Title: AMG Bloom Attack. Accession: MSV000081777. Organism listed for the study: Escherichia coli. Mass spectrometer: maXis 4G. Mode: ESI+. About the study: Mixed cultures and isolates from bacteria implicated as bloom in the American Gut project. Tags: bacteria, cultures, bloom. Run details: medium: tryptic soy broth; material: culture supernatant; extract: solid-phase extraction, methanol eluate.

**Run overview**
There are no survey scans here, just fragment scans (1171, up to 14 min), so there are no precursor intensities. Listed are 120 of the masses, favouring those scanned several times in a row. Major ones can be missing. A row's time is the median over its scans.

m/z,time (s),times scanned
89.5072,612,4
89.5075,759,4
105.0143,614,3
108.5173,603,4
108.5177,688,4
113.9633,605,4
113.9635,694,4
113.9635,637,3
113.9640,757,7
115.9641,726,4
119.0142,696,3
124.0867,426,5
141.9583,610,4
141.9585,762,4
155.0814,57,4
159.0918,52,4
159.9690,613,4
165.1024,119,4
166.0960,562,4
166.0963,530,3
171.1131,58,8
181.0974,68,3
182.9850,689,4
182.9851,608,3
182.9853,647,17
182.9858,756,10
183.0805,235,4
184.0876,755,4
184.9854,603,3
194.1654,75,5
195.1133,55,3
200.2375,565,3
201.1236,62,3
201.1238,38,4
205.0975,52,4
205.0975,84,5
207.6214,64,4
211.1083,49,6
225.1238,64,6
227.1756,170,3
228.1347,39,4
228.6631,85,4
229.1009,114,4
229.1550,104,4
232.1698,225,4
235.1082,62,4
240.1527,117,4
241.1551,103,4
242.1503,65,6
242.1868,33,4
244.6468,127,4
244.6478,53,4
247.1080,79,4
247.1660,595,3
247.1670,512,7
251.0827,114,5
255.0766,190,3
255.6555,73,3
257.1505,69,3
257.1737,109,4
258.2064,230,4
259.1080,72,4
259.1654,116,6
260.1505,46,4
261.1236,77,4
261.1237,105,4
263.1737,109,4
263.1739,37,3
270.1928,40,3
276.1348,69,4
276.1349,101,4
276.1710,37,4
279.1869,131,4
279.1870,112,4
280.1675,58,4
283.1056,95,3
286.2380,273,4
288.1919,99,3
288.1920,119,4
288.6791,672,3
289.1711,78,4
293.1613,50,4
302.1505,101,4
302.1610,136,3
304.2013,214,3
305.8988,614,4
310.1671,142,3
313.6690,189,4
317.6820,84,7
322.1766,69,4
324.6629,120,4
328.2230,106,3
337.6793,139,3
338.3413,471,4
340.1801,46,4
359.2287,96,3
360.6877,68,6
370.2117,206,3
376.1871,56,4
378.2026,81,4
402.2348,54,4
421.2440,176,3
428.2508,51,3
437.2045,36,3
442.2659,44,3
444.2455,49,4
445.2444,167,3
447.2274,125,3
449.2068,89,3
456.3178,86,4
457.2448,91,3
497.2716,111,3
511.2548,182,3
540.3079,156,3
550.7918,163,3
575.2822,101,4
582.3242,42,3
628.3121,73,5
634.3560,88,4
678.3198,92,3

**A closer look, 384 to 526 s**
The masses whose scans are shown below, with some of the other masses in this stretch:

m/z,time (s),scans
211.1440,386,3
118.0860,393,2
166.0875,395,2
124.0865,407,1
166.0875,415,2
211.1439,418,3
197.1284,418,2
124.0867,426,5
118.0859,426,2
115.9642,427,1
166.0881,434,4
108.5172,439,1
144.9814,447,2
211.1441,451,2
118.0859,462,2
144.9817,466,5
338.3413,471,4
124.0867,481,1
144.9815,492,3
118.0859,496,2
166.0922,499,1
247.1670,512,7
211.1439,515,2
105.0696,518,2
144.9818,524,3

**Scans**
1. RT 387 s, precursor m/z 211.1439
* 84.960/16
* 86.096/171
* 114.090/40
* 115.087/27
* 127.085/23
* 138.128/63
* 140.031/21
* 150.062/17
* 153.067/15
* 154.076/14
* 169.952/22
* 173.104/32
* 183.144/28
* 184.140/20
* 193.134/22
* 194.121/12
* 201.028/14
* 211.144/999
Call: Tentatively Cyclo(proline-leucine), CC(C)CC1NC(=O)C2CCCN2C1=O or a related isomer (C11H18N2O2, [M+H]+). (p = 0.63). Likely class: Carboxylic acids and derivatives.
Fragment ions: 211.144 C11H19N2O2+ (precursor); 193.134 C11H17N2O+ loss of H2O; 153.067 C7H9N2O2+ loss of C4H10; 138.128 C9H16N+ loss of C2H3NO2; 115.087 C5H11N2O+ loss of C6H8O; 114.090 C6H12NO+ loss of C5H7NO; 86.096 C5H12N+
Candidates for C11H18N2O2 [M+H]+, with the chance of each: Cyclo(proline-leucine), CC(C)CC1NC(=O)C2CCCN2C1=O: 0.43; CCCCC1NC(=O)C2CCCN2C1=O: 0.19; other: 0.38

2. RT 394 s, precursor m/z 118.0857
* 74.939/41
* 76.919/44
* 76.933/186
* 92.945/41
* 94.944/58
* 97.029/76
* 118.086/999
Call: Tentative composition C5H12NO2+.

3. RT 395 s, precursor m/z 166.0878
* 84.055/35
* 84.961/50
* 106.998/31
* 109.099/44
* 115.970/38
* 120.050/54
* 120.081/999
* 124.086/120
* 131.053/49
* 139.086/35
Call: Likely formula C9H11NO2 ([M+H]+, ion C9H12NO2+). This scan alone may not settle the call. (p = 0.74).
Fragment ions: 120.081 C8H10N+ loss of CH2O2
Candidates, with the chance of each: Cinnamic acid, O=C(O)C=Cc1ccccc1 as [M+NH4]+: 0.16; Phenylalanine, NC(Cc1ccccc1)C(=O)O as [M+H]+: 0.04; other: 0.80

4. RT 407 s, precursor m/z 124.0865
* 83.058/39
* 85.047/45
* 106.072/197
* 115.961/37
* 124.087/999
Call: Ion formula C6H10N3+; adduct and structure open. This scan alone may not settle the call.

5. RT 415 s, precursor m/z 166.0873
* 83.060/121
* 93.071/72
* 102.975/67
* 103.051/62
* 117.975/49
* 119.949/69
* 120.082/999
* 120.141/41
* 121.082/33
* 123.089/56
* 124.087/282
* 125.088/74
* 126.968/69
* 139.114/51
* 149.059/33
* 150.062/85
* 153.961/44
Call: Tentatively Phenylalanine, NC(Cc1ccccc1)C(=O)O (C9H11NO2, [M+H]+). This scan alone may not settle the call. (p = 0.58).
Fragment ions: 120.082 C8H10N+ loss of CH2O2; 93.071 C7H9+ loss of C2H3NO2
Candidates for C9H11NO2 [M+H]+, with the chance of each: Phenylalanine, NC(Cc1ccccc1)C(=O)O: 0.58; other: 0.42

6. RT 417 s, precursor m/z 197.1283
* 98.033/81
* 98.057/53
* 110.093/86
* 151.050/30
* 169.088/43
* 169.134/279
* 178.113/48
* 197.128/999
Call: Tentative composition C10H17N2O2+.

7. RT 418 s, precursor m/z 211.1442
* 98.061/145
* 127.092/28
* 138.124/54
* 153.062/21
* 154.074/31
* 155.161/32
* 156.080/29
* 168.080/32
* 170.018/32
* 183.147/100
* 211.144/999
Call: Tentatively Cyclo(proline-leucine), CC(C)CC1NC(=O)C2CCCN2C1=O or a related isomer (C11H18N2O2, [M+H]+).

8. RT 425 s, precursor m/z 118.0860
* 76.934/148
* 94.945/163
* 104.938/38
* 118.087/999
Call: Ion formula C5H12NO2+; adduct and structure open. This scan alone may not settle the call.

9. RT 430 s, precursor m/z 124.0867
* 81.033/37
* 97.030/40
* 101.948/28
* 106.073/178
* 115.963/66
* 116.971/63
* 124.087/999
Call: Ion formula C6H10N3+; adduct and structure open. This scan alone may not settle the call.

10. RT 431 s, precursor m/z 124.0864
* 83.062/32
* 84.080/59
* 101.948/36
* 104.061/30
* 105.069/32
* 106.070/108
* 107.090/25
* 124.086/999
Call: Ion formula C6H10N3+; adduct and structure open. This scan alone may not settle the call.

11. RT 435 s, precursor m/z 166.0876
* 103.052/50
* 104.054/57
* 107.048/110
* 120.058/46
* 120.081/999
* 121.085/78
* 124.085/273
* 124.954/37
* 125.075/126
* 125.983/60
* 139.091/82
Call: Tentative composition C9H12NO2+. This scan alone may not settle the call. (p = 0.86).
Fragment ions: 120.081 C8H10N+ loss of CH2O2; 107.048 C7H7O+ loss of C2H5NO
Candidates, with the chance of each: Cinnamic acid, O=C(O)C=Cc1ccccc1 as [M+NH4]+: 0.27; Phenylalanine, NC(Cc1ccccc1)C(=O)O as [M+H]+: 0.04; other: 0.69

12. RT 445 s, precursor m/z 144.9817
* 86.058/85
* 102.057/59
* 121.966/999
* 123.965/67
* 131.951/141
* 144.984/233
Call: Tentative composition C2H7ClO3P+. Some main peaks are unassigned, so the spectrum may be mixed.

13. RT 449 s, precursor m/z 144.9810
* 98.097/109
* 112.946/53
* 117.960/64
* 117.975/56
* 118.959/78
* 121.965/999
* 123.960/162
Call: Reads as inorganic or metal-containing ion. (p = 0.80)

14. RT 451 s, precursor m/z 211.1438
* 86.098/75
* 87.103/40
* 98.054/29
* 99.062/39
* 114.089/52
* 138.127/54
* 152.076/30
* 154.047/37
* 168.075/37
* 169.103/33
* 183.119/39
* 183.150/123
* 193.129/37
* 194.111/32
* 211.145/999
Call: Ion formula C11H19N2O2+; adduct and structure open.

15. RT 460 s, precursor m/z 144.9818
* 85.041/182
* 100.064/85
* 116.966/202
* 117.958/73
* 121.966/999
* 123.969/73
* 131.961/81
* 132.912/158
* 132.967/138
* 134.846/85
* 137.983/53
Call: Tentative composition C5H2N2NaS+. Some main peaks are unassigned, so the spectrum may be mixed.

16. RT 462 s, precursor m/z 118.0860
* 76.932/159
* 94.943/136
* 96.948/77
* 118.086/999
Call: Ion formula C5H12NO2+; adduct and structure open. This scan alone may not settle the call.

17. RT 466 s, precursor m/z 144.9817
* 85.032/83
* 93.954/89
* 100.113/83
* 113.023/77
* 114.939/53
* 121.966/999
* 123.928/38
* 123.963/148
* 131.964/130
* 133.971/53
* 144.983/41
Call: Reads as inorganic or metal-containing ion. (p = 0.80)

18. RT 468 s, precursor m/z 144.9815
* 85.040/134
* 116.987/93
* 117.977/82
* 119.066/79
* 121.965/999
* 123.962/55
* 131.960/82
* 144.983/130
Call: Reads as inorganic or metal-containing ion. (p = 0.80)

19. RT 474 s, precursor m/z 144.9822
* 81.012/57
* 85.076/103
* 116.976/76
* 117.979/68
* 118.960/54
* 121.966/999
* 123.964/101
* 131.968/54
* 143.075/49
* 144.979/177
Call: Reads as inorganic or metal-containing ion. (p = 0.80)

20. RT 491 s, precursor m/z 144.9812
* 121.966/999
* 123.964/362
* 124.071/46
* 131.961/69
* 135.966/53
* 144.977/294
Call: Tentative composition C2H7ClO3P+. Some main peaks are unassigned, so the spectrum may be mixed.

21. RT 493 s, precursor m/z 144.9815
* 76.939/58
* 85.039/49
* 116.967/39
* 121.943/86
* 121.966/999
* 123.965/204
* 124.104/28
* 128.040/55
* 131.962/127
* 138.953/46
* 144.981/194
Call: Reads as inorganic or metal-containing ion. (p = 0.80)

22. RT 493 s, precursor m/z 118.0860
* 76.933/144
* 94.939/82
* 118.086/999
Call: Tentative composition C5H12NO2+. This scan alone may not settle the call.

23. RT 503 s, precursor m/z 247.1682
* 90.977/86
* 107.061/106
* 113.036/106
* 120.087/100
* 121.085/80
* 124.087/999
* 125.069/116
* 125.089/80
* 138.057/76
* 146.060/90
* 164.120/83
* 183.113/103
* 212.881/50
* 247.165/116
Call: Ion formula C12H19N6+; adduct and structure open. This scan alone may not settle the call. (p = 0.97).
Fragment ions: 247.165 C12H19N6+ (precursor); 124.087 C6H10N3+; 107.061 C6H7N2+

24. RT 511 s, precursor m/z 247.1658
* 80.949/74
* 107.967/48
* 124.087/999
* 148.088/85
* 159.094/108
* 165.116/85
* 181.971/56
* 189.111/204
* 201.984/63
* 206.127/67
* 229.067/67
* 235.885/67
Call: Tentative composition C11H23N2O4+. (p = 0.63).
Fragment ions: 189.111 C9H17O4+ loss of C2H6N2

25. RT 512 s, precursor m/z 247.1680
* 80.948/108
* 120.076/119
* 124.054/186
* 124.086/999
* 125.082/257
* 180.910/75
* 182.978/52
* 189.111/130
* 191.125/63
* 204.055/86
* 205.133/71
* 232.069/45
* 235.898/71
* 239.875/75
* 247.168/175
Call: Ion formula C12H19N6+; adduct and structure open. This scan alone may not settle the call. (p = 0.97).
Fragment ions: 247.168 C12H19N6+ (precursor); 125.082 C5H9N4+; 124.086 C6H10N3+

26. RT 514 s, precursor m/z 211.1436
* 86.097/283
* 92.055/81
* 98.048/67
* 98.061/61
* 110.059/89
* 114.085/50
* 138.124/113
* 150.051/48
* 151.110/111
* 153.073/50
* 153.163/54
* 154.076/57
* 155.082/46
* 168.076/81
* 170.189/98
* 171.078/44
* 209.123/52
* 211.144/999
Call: Ion formula C11H19N2O2+; adduct and structure open. This scan alone may not settle the call.

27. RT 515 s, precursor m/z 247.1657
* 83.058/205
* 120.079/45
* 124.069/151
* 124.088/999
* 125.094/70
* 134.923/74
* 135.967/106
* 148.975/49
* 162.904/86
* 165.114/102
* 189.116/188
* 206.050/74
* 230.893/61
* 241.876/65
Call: Ion formula C12H19N6+; adduct and structure open. This scan alone may not settle the call. (p = 0.96).
Fragment ions: 165.114 C8H13N4+ loss of C4H6N2; 124.088 C6H10N3+; 120.079 C8H10N+

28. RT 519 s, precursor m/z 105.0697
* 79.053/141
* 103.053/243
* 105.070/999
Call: Ion formula C8H9+; adduct and structure open.

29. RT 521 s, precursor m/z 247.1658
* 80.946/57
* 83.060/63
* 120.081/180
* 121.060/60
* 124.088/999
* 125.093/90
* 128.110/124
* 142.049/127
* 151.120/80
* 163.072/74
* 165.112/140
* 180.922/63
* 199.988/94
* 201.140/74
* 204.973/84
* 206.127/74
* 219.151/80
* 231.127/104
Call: Ion formula C12H19N6+; adduct and structure open. This scan alone may not settle the call. (p = 0.97).
Fragment ions: 165.112 C8H13N4+ loss of C4H6N2; 163.072 C6H7N6+ loss of C6H12; 124.088 C6H10N3+; 120.081 C8H10N+; 83.060 C4H7N2+

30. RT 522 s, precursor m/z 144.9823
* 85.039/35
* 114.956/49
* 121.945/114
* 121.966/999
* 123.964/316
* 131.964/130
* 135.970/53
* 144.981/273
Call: Reads as inorganic or metal-containing ion. (p = 0.80)

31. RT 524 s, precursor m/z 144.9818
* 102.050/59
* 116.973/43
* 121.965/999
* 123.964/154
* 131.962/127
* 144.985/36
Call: Reads as inorganic or metal-containing ion. (p = 0.80)

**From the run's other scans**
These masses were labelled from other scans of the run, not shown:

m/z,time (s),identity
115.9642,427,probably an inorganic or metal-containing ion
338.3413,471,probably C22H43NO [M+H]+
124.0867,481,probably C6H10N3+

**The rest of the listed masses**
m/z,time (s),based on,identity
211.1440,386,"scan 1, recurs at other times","tentatively Cyclo(proline-leucine) or an isomer, C11H18N2O2 [M+H]+ (perhaps background, or a peak's tail)"
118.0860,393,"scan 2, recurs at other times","tentatively C5H12NO2+ (perhaps background, or a peak's tail)"
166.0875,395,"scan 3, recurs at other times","probably C9H11NO2 [M+H]+ (perhaps background, or a peak's tail)"
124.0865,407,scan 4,probably C6H10N3+
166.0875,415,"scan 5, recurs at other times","tentatively Phenylalanine, C9H11NO2 [M+H]+ (perhaps background, or a peak's tail)"
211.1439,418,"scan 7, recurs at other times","tentatively Cyclo(proline-leucine) or an isomer, C11H18N2O2 [M+H]+ (perhaps background, or a peak's tail)"
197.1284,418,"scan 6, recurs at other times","tentatively C10H17N2O2+ (perhaps background, or a peak's tail)"
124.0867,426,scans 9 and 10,probably C6H10N3+
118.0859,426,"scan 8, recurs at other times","probably C5H12NO2+ (perhaps background, or a peak's tail)"
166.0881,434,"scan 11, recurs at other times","tentatively C9H12NO2+ (perhaps background, or a peak's tail)"
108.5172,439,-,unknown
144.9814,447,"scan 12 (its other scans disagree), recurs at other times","tentatively C2H7ClO3P+ (the spectrum may be mixed) (perhaps background, or a peak's tail)"
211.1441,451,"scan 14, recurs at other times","probably C11H19N2O2+ (perhaps background, or a peak's tail)"
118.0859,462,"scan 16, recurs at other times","probably C5H12NO2+ (perhaps background, or a peak's tail)"
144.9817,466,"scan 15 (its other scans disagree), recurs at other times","tentatively C5H2N2NaS+ (the spectrum may be mixed) (perhaps background, or a peak's tail)"
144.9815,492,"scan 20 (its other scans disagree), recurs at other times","tentatively C2H7ClO3P+ (the spectrum may be mixed) (perhaps background, or a peak's tail)"
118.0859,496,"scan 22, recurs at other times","tentatively C5H12NO2+ (perhaps background, or a peak's tail)"
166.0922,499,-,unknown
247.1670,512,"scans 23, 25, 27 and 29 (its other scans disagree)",probably C12H19N6+
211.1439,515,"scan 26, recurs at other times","probably C11H19N2O2+ (perhaps background, or a peak's tail)"
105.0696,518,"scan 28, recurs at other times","probably C8H9+ (perhaps background, or a peak's tail)"
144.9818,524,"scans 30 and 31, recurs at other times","probably an inorganic or metal-containing ion (perhaps background, or a peak's tail)"